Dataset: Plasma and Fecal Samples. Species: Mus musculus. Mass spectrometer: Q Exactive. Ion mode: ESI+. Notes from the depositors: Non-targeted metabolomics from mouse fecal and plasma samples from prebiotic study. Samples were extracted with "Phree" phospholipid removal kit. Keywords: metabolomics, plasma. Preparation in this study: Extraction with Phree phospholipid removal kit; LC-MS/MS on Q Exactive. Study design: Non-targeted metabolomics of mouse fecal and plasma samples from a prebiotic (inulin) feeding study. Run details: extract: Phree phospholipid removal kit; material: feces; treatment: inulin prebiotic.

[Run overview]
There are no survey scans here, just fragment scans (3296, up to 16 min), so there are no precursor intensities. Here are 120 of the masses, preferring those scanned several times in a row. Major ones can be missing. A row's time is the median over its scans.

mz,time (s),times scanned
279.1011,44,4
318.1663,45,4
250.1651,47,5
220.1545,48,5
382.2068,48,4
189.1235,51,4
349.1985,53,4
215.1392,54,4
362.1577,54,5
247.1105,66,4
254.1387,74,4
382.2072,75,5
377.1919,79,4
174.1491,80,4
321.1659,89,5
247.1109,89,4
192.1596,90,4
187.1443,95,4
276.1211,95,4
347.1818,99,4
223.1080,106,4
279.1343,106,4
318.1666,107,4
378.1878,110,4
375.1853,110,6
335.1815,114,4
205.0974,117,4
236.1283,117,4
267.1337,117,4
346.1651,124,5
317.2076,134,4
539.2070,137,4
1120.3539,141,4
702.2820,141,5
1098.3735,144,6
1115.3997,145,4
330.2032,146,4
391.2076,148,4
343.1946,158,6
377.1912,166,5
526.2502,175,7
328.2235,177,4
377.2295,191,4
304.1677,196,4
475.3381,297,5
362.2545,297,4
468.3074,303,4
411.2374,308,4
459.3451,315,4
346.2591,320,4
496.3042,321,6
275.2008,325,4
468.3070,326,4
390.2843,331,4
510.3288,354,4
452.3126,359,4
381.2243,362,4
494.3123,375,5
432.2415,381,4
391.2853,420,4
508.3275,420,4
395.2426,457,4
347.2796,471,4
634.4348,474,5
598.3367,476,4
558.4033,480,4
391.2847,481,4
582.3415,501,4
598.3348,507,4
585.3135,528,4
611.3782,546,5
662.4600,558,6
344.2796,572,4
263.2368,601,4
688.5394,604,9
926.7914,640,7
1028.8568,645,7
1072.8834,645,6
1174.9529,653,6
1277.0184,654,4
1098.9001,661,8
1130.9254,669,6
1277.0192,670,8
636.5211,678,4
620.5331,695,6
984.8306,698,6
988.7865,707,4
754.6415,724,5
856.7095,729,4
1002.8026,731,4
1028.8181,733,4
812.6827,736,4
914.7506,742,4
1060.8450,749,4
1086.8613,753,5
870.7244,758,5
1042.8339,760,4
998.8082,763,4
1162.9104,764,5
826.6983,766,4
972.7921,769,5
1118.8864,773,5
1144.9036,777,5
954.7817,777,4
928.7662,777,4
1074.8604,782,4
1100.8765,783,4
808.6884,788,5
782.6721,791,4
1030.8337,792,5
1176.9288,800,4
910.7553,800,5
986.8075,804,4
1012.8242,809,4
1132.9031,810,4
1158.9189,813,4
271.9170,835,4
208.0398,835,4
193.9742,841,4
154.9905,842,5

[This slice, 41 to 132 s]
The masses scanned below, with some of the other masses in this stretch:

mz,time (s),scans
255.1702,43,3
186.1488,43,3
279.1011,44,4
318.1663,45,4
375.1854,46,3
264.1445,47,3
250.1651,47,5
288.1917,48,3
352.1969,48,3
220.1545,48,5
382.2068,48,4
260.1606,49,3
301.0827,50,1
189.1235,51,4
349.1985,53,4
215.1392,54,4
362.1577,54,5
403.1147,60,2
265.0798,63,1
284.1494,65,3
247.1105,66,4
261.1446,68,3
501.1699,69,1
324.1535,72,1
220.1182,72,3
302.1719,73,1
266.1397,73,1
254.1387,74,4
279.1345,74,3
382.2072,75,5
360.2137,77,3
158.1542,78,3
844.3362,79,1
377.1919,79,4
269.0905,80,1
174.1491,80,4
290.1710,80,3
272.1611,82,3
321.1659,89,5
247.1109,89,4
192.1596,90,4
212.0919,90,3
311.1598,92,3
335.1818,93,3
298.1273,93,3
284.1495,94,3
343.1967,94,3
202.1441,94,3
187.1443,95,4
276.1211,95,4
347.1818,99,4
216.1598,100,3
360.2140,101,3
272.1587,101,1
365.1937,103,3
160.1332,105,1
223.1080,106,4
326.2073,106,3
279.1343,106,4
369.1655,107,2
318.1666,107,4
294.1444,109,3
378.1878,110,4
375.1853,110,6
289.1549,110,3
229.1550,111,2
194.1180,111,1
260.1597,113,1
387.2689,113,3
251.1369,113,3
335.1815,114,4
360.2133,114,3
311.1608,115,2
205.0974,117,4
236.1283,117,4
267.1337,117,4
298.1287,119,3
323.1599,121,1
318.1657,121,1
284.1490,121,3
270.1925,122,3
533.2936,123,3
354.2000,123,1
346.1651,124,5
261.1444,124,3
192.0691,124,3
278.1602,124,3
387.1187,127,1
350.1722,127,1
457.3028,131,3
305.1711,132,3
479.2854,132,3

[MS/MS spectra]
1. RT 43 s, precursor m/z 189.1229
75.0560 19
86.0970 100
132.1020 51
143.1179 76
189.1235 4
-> Composition C8H17N2O3+; not identified further. Class: Carboxylic acids and derivatives.
Assigned peaks: 75.0560 C2H7N2O+ loss of C6H10O2 | 86.0970 C5H12N+ loss of C3H5NO3 | 132.1020 C6H14NO2+ loss of C2H3NO | 143.1179 C7H15N2O+ loss of CH2O2 | 189.1235 C8H17N2O3+ (precursor)

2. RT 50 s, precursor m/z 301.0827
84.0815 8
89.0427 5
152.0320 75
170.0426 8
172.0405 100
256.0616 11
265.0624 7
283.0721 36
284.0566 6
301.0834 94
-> [M+Na]+ of C10H18N2O5S; best candidate, uncertain: gamma-Glutamylmethionine, CSCCC(NC(=O)CCC(N)C(=O)O)C(=O)O. Class: Carboxylic acids and derivatives.
Assigned peaks: 84.0815 C5H10N+ | 89.0427 C4H9S+ | 152.0320 C5H7NNaO3+ loss of C5H11NO2S | 170.0426 C5H9NNaO4+ loss of C5H9NOS | 172.0405 C5H11NNaO2S+ loss of C5H7NO3 | 256.0616 C9H15NNaO4S+ loss of CH3NO | 283.0721 C10H16N2NaO4S+ loss of H2O | 284.0566 C10H15NNaO5S+ loss of NH3 | 301.0834 C10H18N2NaO5S+ (precursor)
Candidates for C10H18N2O5S [M+Na]+, with the chance of each: gamma-Glutamylmethionine, CSCCC(NC(=O)CCC(N)C(=O)O)C(=O)O 62% | not listed 38%

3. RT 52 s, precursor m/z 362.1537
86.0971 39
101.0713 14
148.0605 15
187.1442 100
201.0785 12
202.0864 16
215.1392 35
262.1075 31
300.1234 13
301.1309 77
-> Low-mass fragments fit 101.0713 C4H9N2O+, 86.0971 C5H12N+.

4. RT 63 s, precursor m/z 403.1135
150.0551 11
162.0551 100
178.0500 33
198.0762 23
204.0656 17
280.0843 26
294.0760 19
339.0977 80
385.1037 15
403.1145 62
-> C19H19N2O8+; most likely C19H18N2O8 as [M+H]+. No structure assigned. Class: Carboxylic acids and derivatives.
Assigned peaks: 150.0551 C8H8NO2+ | 162.0551 C9H8NO2+ | 178.0500 C9H8NO3+ | 198.0762 C9H12NO4+ | 204.0656 C11H10NO3+ loss of C8H9NO5 | 280.0843 C16H12N2O3+• | 294.0760 C17H12NO4+ loss of C2H7NO4 | 339.0977 C18H15N2O5+ loss of CH2O2 + H2O | 385.1037 C19H17N2O7+ loss of H2O | 403.1145 C19H19N2O8+ (precursor)

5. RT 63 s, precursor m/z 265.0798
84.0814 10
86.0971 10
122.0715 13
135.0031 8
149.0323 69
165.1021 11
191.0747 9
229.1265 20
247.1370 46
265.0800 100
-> Tentative composition C10H14N2NaO5+.
Assigned peaks: 84.0814 C5H10N+ loss of C5H4NNaO5 | 86.0971 C5H12N+ loss of C5H2NNaO5 | 135.0031 C2H3N2O5+ loss of C8H11Na | 149.0323 C5H6N2NaO2+ loss of C5H8O3 | 265.0800 C10H14N2NaO5+ (precursor)
Candidates for C10H14N2O5 [M+Na]+, with the chance of each: Thymidine, Cc1cn(C2CC(O)C(CO)O2)c(=O)[nH]c1=O 36% | not listed 64%

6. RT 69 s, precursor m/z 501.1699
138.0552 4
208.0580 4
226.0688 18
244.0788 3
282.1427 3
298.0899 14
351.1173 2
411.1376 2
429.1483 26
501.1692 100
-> Likely (NAG)(anNAM)-None, CC(=O)NC1C(OC2C3COC(O3)C(NC(C)=O)C2OC(C)C(=O)O)OC(CO)C(O)C1O (C19H30N2O12, [M+Na]+).
Assigned peaks: 138.0552 C7H8NO2+ | 208.0580 C8H11NNaO4+ | 226.0688 C8H13NNaO5+ | 244.0788 C8H15NNaO6+ | 298.0899 C11H17NNaO7+ | 351.1173 C14H20N2NaO7+ loss of C5H10O5 | 411.1376 C16H24N2NaO9+ loss of C3H6O3 | 429.1483 C16H26N2NaO10+ loss of C3H4O2 | 501.1692 C19H30N2NaO12+ (precursor)
Candidates for C19H30N2O12 [M+Na]+, with the chance of each: (NAG)(anNAM)-None, CC(=O)NC1C(OC2C3COC(O3)C(NC(C)=O)C2OC(C)C(=O)O)OC(CO)C(O)C1O 77% | not listed 23%

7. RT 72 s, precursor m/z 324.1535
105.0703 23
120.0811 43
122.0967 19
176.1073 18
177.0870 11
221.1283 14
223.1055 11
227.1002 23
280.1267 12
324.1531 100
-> C13H23N3NaO5+; most likely C13H23N3O5 as [M+Na]+. No structure assigned. This ion alone may not settle the call.
Assigned peaks: 105.0703 C8H9+ | 120.0811 C8H10N+ | 122.0967 C8H12N+ | 176.1073 C11H14NO+ | 177.0870 C6H13N2O4+ loss of C7H10NNaO | 221.1283 C12H17N2O2+ | 223.1055 C9H16N2NaO3+ loss of C4H7NO2 | 227.1002 C8H16N2NaO4+ loss of C5H7NO | 280.1267 C11H19N3NaO4+ loss of C2H4O | 324.1531 C13H23N3NaO5+ (precursor)

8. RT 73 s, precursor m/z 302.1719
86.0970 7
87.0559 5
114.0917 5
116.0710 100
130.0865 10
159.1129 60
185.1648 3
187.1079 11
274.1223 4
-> Comes out with scan 7, and together they fit one molecule, C13H23N3O5, as [M+Na]+ there and [M+H]+ here. Likely Ser-Val-Pro, CC(C)C(NC(=O)C(N)CO)C(=O)N1CCCC1C(=O)O or a close isomer (C13H23N3O5, [M+H]+). Class: Carboxylic acids and derivatives.
Assigned peaks: 86.0970 C5H12N+ | 87.0559 C3H7N2O+ | 114.0917 C6H12NO+ loss of C7H12N2O4 | 116.0710 C5H10NO2+ loss of C8H14N2O3 | 130.0865 C6H12NO2+ loss of C7H12N2O3 | 159.1129 C7H15N2O2+ loss of C6H9NO3 | 187.1079 C8H15N2O3+ loss of C5H9NO2

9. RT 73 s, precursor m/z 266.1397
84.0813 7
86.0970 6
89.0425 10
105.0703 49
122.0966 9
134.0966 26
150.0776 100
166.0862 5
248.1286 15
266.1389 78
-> Composition C14H20NO4+; not identified further.

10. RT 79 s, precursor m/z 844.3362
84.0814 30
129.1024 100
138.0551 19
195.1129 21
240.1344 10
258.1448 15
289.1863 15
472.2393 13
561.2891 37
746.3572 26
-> Likely CC(=O)NC1C(OP(=O)(O)O)OC(CO)C(O)C1OC(C)C(=O)NC(C)C(=O)NC(CCC(=O)NC(CCCCN)C(=O)NC(C)C(=O)NC(C)C(=O)O)C(=O)O or a close isomer (C31H54N7O18P, [M+H]+).
Assigned peaks: 84.0814 C5H10N+ | 129.1024 C6H13N2O+ | 746.3572 C31H52N7O14+ loss of H3PO4

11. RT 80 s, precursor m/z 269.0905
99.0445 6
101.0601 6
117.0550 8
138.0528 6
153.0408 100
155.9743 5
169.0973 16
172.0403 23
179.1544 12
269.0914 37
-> Low-mass fragments fit 117.0550 C5H9O3+, 101.0601 C5H9O2+, 99.0445 C5H7O2+.

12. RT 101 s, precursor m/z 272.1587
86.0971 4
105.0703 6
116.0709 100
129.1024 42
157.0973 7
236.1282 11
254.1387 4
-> Low-mass fragments fit 116.0709 C5H10NO2+.

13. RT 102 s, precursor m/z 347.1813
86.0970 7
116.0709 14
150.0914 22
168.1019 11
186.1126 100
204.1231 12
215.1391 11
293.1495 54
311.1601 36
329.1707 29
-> Tentative composition C15H27N2O7+. Class: Carboxylic acids and derivatives.
Assigned peaks: 86.0970 C5H12N+ | 116.0709 C5H10NO2+ | 150.0914 C9H12NO+ loss of C6H15NO6 | 168.1019 C9H14NO2+ loss of C6H13NO5 | 186.1126 C9H16NO3+ loss of C6H11NO4 | 204.1231 C9H18NO4+ loss of C6H9NO3 | 215.1391 C10H19N2O3+ loss of C5H8O4 | 293.1495 C15H21N2O4+ loss of 3 H2O | 311.1601 C15H23N2O5+ loss of 2 H2O | 329.1707 C15H25N2O6+ loss of H2O

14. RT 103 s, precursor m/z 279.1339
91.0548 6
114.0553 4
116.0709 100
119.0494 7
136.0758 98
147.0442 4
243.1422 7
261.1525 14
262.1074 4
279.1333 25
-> Level 2: tyrosyl-proline | C14H18N2O4 | [M+H]+ | NC(Cc1ccc(O)cc1)C(=O)N1CCCC1C(=O)O. (Carboxylic acids and derivatives).
Assigned peaks: 91.0548 C7H7+ benzyl/tropylium | 114.0553 C5H8NO2+ from *N1CCCC1C(=O)O | 116.0709 C5H10NO2+ from *N1CCCC1C(=O)O | 119.0494 C8H7O+ loss of C6H12N2O3 | 136.0758 C8H10NO+ tyrosine immonium | 147.0442 C9H7O2+ loss of C5H12N2O2 | 262.1074 C14H16NO4+ loss of NH3 | 279.1333 C14H19N2O4+ (precursor)

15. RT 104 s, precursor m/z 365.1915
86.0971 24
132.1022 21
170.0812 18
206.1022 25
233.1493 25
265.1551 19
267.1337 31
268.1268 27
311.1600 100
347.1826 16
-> C15H29N2O8+; most likely C15H28N2O8 as [M+H]+. No structure assigned.
Assigned peaks: 86.0971 C5H12N+ | 132.1022 C6H14NO2+ | 170.0812 C8H12NO3+ loss of C7H17NO5 | 206.1022 C8H16NO5+ loss of C7H13NO3 | 233.1493 C10H21N2O4+ loss of C5H8O4 | 265.1551 C14H21N2O3+ | 267.1337 C13H19N2O4+ | 311.1600 C15H23N2O5+ loss of 3 H2O | 347.1826 C15H27N2O7+ loss of H2O

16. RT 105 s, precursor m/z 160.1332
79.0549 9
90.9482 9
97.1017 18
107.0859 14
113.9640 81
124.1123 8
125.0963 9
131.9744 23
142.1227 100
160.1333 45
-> Composition C8H18NO2+; not identified further. Class: Fatty Acyls.
Assigned peaks: 79.0549 C6H7+ | 97.1017 C7H13+ loss of CH5NO2 | 107.0859 C8H11+ loss of 2 H2O + NH3 | 124.1123 C8H14N+ loss of 2 H2O | 125.0963 C8H13O+ loss of H2O + NH3 | 142.1227 C8H16NO+ loss of H2O | 160.1333 C8H18NO2+ (precursor)

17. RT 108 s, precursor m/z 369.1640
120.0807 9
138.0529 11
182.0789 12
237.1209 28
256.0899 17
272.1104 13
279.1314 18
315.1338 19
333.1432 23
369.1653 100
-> C15H26N2NaO7+; most likely C15H26N2O7 as [M+Na]+. No structure assigned. This ion alone may not settle the call.
Assigned peaks: 120.0807 C8H10N+ | 138.0529 C5H9NNaO2+ | 182.0789 C7H13NNaO3+ loss of C8H13NO4 | 237.1209 C10H18N2NaO3+ loss of C5H8O4 | 272.1104 C10H19NNaO6+ loss of C5H7NO | 279.1314 C12H20N2NaO4+ loss of C3H6O3 | 369.1653 C15H26N2NaO7+ (precursor)

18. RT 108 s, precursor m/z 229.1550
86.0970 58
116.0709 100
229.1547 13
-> C11H21N2O3+; most likely C11H20N2O3 as [M+H]+. No structure assigned. Class: Carboxylic acids and derivatives.
Assigned peaks: 86.0970 C5H12N+ loss of C6H9NO3 | 116.0709 C5H10NO2+ loss of C6H11NO | 229.1547 C11H21N2O3+ (precursor)
Candidates for C11H20N2O3 [M+H]+, with the chance of each: H-Ile-Pro-OH, CCC(C)C(N)C(=O)N1CCCC1C(=O)O 29% | Leucylproline, CC(C)CC(N)C(=O)N1CCCC1C(=O)O 17% | not listed 54%

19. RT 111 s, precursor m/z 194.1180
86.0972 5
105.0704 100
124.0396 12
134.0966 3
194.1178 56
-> C11H16NO2+; most likely C11H15NO2 as [M+H]+. No structure assigned.
Assigned peaks: 86.0972 C5H12N+ loss of C6H4O2 | 105.0704 C8H9+ loss of C3H7NO2 | 124.0396 C6H6NO2+ loss of C5H10 | 194.1178 C11H16NO2+ (precursor)

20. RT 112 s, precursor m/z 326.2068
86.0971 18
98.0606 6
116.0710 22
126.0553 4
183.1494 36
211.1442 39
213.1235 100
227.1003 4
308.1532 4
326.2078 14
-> C16H28N3O4+; most likely C16H27N3O4 as [M+H]+. No structure assigned. Class: Polypeptides.
Assigned peaks: 86.0971 C5H12N+ | 98.0606 C5H8NO+ | 116.0710 C5H10NO2+ | 126.0553 C6H8NO2+ | 183.1494 C10H19N2O+ loss of C6H9NO3 | 211.1442 C11H19N2O2+ loss of C5H9NO2 | 213.1235 C10H17N2O3+ loss of C6H11NO | 326.2078 C16H28N3O4+ (precursor)
Candidates for C16H27N3O4 [M+H]+, with the chance of each: Ile-Pro-Pro, CCC(C)C(N)C(=O)N1CCCC1C(=O)N1CCCC1C(=O)O 47% | Leu-Pro-Pro, CC(C)CC(N)C(=O)N1CCCC1C(=O)N1CCCC1C(=O)O 32% | not listed 21%

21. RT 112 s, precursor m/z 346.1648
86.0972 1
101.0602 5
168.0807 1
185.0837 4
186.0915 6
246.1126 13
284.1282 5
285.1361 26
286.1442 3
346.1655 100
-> Level 4: C19H24NO5+.
Assigned peaks: 101.0602 C5H9O2+ | 185.0837 C12H11NO+• | 186.0915 C12H12NO+ loss of C7H12O4 | 246.1126 C14H16NO3+ loss of C5H8O2 | 284.1282 C17H18NO3+ loss of C2H6O2 | 285.1361 C17H19NO3+• | 286.1442 C17H20NO3+ loss of C2H4O2 | 346.1655 C19H24NO5+ (precursor)

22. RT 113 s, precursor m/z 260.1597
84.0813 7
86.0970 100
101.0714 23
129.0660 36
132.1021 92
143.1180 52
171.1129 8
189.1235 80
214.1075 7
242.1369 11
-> C11H22N3O4+; most likely C11H21N3O4 as [M+H]+. No structure assigned. Class: Polypeptides.
Assigned peaks: 84.0813 C5H10N+ loss of C6H12N2O4 | 86.0970 C5H12N+ loss of C6H10N2O4 | 101.0714 C4H9N2O+ loss of C7H13NO3 | 129.0660 C5H9N2O2+ loss of C6H13NO2 | 132.1021 C6H14NO2+ loss of C5H8N2O2 | 143.1180 C7H15N2O+ loss of C4H7NO3 | 171.1129 C8H15N2O2+ loss of C3H7NO2 | 189.1235 C8H17N2O3+ loss of C3H5NO | 214.1075 C10H16NO4+ loss of CH6N2
Candidates for C11H21N3O4 [M+H]+, with the chance of each: Ala-Gly-Leu, CC(C)CC(NC(=O)CNC(=O)C(C)N)C(=O)O 45% | Ala-Gly-Ile, CCC(C)C(NC(=O)CNC(=O)C(C)N)C(=O)O 7% | not listed 48%

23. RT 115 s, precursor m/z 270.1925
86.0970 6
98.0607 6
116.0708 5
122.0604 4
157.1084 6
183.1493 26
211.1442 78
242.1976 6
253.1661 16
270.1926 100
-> C12H24N5O2+; most likely C12H23N5O2 as [M+H]+. No structure assigned. Class: Carboxylic acids and derivatives.
Assigned peaks: 86.0970 C5H12N+ loss of C7H12N4O2 | 98.0607 C5H8NO+ loss of C7H16N4O | 116.0708 C5H10NO2+ loss of C7H14N4 | 122.0604 C7H8NO+ loss of C5H16N4O | 157.1084 C6H13N4O+ loss of C6H11NO | 183.1493 C10H19N2O+ loss of C2H5N3O | 211.1442 C11H19N2O2+ loss of CH5N3 | 242.1976 C11H24N5O+ loss of CO | 253.1661 C12H21N4O2+ loss of NH3 | 270.1926 C12H24N5O2+ (precursor)
Candidates for C12H23N5O2 [M+H]+, with the chance of each: cyclo(L-Leu-Arg), CC(C)CC1NC(=O)C(CCCNC(=N)N)NC1=O 42% | CCC(C)C1NC(=O)C(CCCNC(=N)N)NC1=O (in silico) 8% | not listed 50%

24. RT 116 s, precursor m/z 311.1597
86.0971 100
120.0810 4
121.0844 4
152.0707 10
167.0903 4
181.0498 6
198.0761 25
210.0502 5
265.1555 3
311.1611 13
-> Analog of Ile-Tyr (CCC(C)C(N)C(=O)NC(Cc1ccc(O)cc1)C(=O)O); mass difference +15.9949, +O. 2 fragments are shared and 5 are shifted. Likely C15H22N2O5, observed as [M+H]+. Probably an extra oxygen (hydroxylated or oxidized form); the site is not known. The link is tentative.
Assigned peaks: 86.0971 C5H12N+ | 120.0810 C8H10N+ loss of C7H13NO5 | 152.0707 C8H10NO2+ loss of C7H13NO3 | 181.0498 C9H9O4+ loss of C6H14N2O | 198.0761 C9H12NO4+ loss of C6H11NO | 311.1611 C15H23N2O5+ (precursor)

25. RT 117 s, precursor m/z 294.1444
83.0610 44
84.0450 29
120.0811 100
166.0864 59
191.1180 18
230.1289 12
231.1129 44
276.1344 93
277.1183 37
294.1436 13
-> Composition C14H20N3O4+; not identified further. Class: Carboxylic acids and derivatives.
Assigned peaks: 83.0610 C4H7N2+ | 84.0450 C4H6NO+ | 120.0811 C8H10N+ loss of C6H10N2O4 | 166.0864 C9H12NO2+ loss of C5H8N2O2 | 191.1180 C11H15N2O+ loss of C3H5NO3 | 230.1289 C13H16N3O+ loss of CH2O2 + H2O | 231.1129 C13H15N2O2+ loss of CH5NO2 | 276.1344 C14H18N3O3+ loss of H2O | 277.1183 C14H17N2O4+ loss of NH3 | 294.1436 C14H20N3O4+ (precursor)

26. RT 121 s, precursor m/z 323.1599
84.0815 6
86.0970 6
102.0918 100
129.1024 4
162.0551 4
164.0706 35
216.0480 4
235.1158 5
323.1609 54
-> C16H23N2O5+; most likely C16H22N2O5 as [M+H]+. No structure assigned.
Assigned peaks: 84.0815 C5H10N+ | 86.0970 C5H12N+ | 102.0918 C5H12NO+ | 129.1024 C6H13N2O+ loss of C10H10O4 | 164.0706 C9H10NO2+ loss of C7H13NO3 | 323.1609 C16H23N2O5+ (precursor)

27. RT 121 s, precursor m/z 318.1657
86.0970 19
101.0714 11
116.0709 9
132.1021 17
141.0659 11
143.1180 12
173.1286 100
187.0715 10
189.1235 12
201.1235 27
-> C13H24N3O6+; most likely C13H23N3O6 as [M+H]+. No structure assigned.
Assigned peaks: 86.0970 C5H12N+ | 101.0714 C4H9N2O+ | 116.0709 C5H10NO2+ | 132.1021 C6H14NO2+ loss of C7H10N2O4 | 141.0659 C6H9N2O2+ loss of C7H15NO4 | 143.1180 C7H15N2O+ loss of C6H9NO5 | 173.1286 C8H17N2O2+ loss of C5H7NO4 | 187.0715 C7H11N2O4+ loss of C6H13NO2 | 189.1235 C8H17N2O3+ loss of C5H7NO3 | 201.1235 C9H17N2O3+ loss of C4H7NO3

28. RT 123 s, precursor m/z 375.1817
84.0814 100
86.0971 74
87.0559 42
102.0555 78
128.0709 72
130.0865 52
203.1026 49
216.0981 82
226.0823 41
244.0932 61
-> Low-mass fragments fit 128.0709 C6H10NO2+, 102.0555 C4H8NO2+, 87.0559 C3H7N2O+, 86.0971 C5H12N+, 84.0814 C5H10N+.

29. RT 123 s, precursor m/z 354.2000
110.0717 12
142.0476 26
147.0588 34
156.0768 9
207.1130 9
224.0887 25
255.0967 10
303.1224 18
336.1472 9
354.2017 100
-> C15H29N3NaO5+; most likely C15H29N3O5 as [M+Na]+. No structure assigned. This ion alone may not settle the call.
Assigned peaks: 110.0717 C5H8N3+ | 142.0476 C4H9NNaO3+ | 156.0768 C6H10N3O2+ loss of C9H19NaO3 | 224.0887 C9H15NNaO4+ loss of C6H14N2O | 255.0967 C9H16N2NaO5+ loss of C6H13N | 354.2017 C15H29N3NaO5+ (precursor)

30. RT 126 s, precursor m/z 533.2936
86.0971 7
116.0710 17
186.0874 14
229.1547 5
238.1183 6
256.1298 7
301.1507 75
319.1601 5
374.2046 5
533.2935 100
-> Low-mass fragments fit 116.0710 C5H10NO2+, 86.0971 C5H12N+.

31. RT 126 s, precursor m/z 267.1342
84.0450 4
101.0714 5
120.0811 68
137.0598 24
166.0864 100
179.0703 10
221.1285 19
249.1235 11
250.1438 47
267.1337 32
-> Likely H-Thr-Phe-OH, CC(O)C(N)C(=O)NC(Cc1ccccc1)C(=O)O or a close isomer (C13H18N2O4, [M+H]+). Class: Carboxylic acids and derivatives.
Assigned peaks: 84.0450 C4H6NO+ loss of C9H13NO3 | 101.0714 C4H9N2O+ loss of C9H10O3 | 120.0811 C8H10N+ loss of C5H9NO4 | 137.0598 C8H9O2+ loss of C5H10N2O2 | 166.0864 C9H12NO2+ loss of C4H7NO2 | 179.0703 C10H11O3+ loss of C3H8N2O | 221.1285 C12H17N2O2+ loss of CH2O2 | 249.1235 C13H17N2O3+ loss of H2O | 267.1337 C13H19N2O4+ (precursor)

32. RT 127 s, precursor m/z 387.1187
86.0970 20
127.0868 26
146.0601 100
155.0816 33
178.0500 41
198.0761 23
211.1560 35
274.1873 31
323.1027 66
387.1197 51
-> Precursor loses CH2O2 + H2O to 323.1027. Low-mass fragments fit 127.0868 C6H11N2O+, 86.0970 C5H12N+.

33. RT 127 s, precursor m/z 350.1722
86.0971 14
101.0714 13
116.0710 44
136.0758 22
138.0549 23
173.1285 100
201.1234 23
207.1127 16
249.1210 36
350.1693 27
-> Low-mass fragments fit 116.0710 C5H10NO2+, 101.0714 C4H9N2O+, 86.0971 C5H12N+.

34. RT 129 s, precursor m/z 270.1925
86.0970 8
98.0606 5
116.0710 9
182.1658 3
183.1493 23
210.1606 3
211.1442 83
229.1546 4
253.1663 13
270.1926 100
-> [M+H]+ of C12H23N5O2; a weak lead is cyclo(L-Leu-Arg), CC(C)CC1NC(=O)C(CCCNC(=N)N)NC1=O or something close to it. Class: Carboxylic acids and derivatives.
Assigned peaks: 86.0970 C5H12N+ loss of C7H12N4O2 | 98.0606 C5H8NO+ loss of C7H16N4O | 116.0710 C5H10NO2+ loss of C7H14N4 | 182.1658 C10H20N3+ loss of C2H4N2O2 | 183.1493 C10H19N2O+ loss of C2H5N3O | 211.1442 C11H19N2O2+ loss of CH5N3 | 253.1663 C12H21N4O2+ loss of NH3 | 270.1926 C12H24N5O2+ (precursor)
Candidates for C12H23N5O2 [M+H]+, with the chance of each: cyclo(L-Leu-Arg), CC(C)CC1NC(=O)C(CCCNC(=N)N)NC1=O 42% | CCC(C)C1NC(=O)C(CCCNC(=N)N)NC1=O (in silico) 8% | not listed 50%

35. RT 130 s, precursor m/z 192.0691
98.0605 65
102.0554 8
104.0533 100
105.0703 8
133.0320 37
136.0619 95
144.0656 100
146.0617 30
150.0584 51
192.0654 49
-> Likely N-acetyl-dl-methionine, CSCCC(NC(C)=O)C(=O)O (C7H13NO3S, [M+H]+). Class: Carboxylic acids and derivatives.
Assigned peaks: 98.0605 C5H8NO+ loss of C2H6O2S | 102.0554 C4H8NO2+ loss of C3H6OS | 104.0533 C4H10NS+ loss of C3H4O3 | 133.0320 C5H9O2S+ from *C(CCSC)C(=O)O | 144.0656 C6H10NO3+ loss of CH4S | 150.0584 C5H12NO2S+ loss of C2H2O
Candidates for C7H13NO3S [M+H]+, with the chance of each: N-acetyl-dl-methionine, CSCCC(NC(C)=O)C(=O)O 86% | not listed 14%

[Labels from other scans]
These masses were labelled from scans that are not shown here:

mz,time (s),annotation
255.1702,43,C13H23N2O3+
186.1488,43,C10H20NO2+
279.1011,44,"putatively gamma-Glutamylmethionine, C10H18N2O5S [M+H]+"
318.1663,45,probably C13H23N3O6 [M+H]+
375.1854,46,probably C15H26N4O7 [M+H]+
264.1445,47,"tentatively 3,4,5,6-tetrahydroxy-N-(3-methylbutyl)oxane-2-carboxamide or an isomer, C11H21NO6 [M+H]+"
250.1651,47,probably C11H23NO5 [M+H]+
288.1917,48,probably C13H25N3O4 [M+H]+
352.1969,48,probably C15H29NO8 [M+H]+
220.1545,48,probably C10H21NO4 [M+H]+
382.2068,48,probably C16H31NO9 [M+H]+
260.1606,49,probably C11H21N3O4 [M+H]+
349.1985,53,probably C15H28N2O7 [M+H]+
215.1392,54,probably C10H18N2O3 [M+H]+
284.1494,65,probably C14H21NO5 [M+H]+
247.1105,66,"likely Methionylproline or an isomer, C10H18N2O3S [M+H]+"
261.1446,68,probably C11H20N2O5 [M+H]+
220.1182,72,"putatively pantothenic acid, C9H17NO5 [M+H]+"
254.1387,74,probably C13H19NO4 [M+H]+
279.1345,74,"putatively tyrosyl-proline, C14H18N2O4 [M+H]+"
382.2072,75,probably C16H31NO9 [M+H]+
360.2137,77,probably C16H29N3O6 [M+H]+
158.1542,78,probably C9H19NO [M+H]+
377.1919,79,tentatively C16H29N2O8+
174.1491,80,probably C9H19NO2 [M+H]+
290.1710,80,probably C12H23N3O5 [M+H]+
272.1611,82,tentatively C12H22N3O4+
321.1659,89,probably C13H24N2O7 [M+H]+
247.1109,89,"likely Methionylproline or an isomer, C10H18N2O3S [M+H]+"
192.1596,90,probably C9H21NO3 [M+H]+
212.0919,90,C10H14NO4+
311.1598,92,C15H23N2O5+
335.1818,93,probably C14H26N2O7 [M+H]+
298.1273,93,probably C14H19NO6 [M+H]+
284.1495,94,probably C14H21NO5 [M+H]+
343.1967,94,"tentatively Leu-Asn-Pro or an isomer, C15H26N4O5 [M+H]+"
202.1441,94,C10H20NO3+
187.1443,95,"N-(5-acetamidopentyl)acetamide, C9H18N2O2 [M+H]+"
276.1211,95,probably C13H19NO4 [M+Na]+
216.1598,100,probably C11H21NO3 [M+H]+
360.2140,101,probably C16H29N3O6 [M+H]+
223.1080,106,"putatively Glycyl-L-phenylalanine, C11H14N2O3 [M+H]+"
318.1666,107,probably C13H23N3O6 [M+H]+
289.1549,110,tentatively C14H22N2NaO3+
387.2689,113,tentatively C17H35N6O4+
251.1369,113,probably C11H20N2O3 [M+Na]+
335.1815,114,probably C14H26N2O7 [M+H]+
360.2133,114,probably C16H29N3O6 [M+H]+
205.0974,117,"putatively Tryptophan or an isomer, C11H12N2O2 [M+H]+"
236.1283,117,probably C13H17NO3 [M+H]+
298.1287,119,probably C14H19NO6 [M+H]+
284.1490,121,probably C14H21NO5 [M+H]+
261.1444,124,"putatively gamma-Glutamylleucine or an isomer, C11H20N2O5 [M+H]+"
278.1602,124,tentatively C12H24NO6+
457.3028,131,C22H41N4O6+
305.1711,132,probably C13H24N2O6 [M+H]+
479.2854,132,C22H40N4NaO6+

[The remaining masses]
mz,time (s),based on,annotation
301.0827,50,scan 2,"tentatively gamma-Glutamylmethionine, C10H18N2O5S [M+Na]+"
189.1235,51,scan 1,C8H17N2O3+
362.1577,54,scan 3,unknown
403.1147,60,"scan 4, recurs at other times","probably C19H18N2O8 [M+H]+ (perhaps background, or a peak's tail)"
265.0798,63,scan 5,tentatively C10H14N2NaO5+
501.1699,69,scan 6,"likely (NAG)(anNAM)-None, C19H30N2O12 [M+Na]+"
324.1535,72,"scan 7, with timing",probably [M+Na]+ of the molecule that gives 302.1719 (likely Ser-Val-Pro or an isomer)
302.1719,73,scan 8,"likely Ser-Val-Pro or an isomer, C13H23N3O5 [M+H]+"
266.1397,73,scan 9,probably C14H20NO4+
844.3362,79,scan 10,"likely CC(=O)NC1C(OP(=O)(O)O)OC(CO)C(O)C1OC(C)C(=O)NC(C)C(=O)NC(CCC(=O)NC(CCCCN)C(=O)NC(C)C(=O)NC(C)C(=O)O)C(=O)O or an isomer, C31H54N7O18P [M+H]+"
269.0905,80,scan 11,unknown
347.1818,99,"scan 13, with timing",probably [M+H-H2O]+ of the molecule that gives 365.1937 (C15H28N2O8)
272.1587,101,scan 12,unknown
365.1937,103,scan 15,probably C15H28N2O8 [M+H]+
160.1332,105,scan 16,C8H18NO2+
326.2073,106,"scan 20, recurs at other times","probably C16H27N3O4 [M+H]+ (perhaps background, or a peak's tail)"
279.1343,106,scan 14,"putatively tyrosyl-proline, C14H18N2O4 [M+H]+"
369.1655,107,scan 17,probably C15H26N2O7 [M+Na]+
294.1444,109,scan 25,C14H20N3O4+
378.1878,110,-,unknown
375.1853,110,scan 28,unknown
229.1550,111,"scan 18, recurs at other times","probably C11H20N2O3 [M+H]+ (perhaps background, or a peak's tail)"
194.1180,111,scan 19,probably C11H15NO2 [M+H]+
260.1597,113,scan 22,probably C11H21N3O4 [M+H]+
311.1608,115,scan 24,probably C15H22N2O5 [M+H]+
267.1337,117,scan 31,"likely H-Thr-Phe-OH or an isomer, C13H18N2O4 [M+H]+"
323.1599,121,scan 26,probably C16H22N2O5 [M+H]+
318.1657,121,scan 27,probably C13H23N3O6 [M+H]+
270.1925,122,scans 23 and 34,"tentatively cyclo(L-Leu-Arg) or an isomer, C12H23N5O2 [M+H]+"
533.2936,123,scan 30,unknown
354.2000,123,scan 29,probably C15H29N3O5 [M+Na]+
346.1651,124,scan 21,C19H24NO5+
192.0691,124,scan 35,"likely N-acetyl-dl-methionine, C7H13NO3S [M+H]+"
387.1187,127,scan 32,unknown
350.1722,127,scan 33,unknown

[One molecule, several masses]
- At 73 s, 2 masses probably come from one molecule, likely Ser-Val-Pro or an isomer (C13H23N3O5): 302.1719 [M+H]+ and 324.1535 [M+Na]+.
- At 103 s, 2 masses probably come from one molecule, C15H28N2O8: 365.1937 [M+H]+ and 347.1818 [M+H-H2O]+.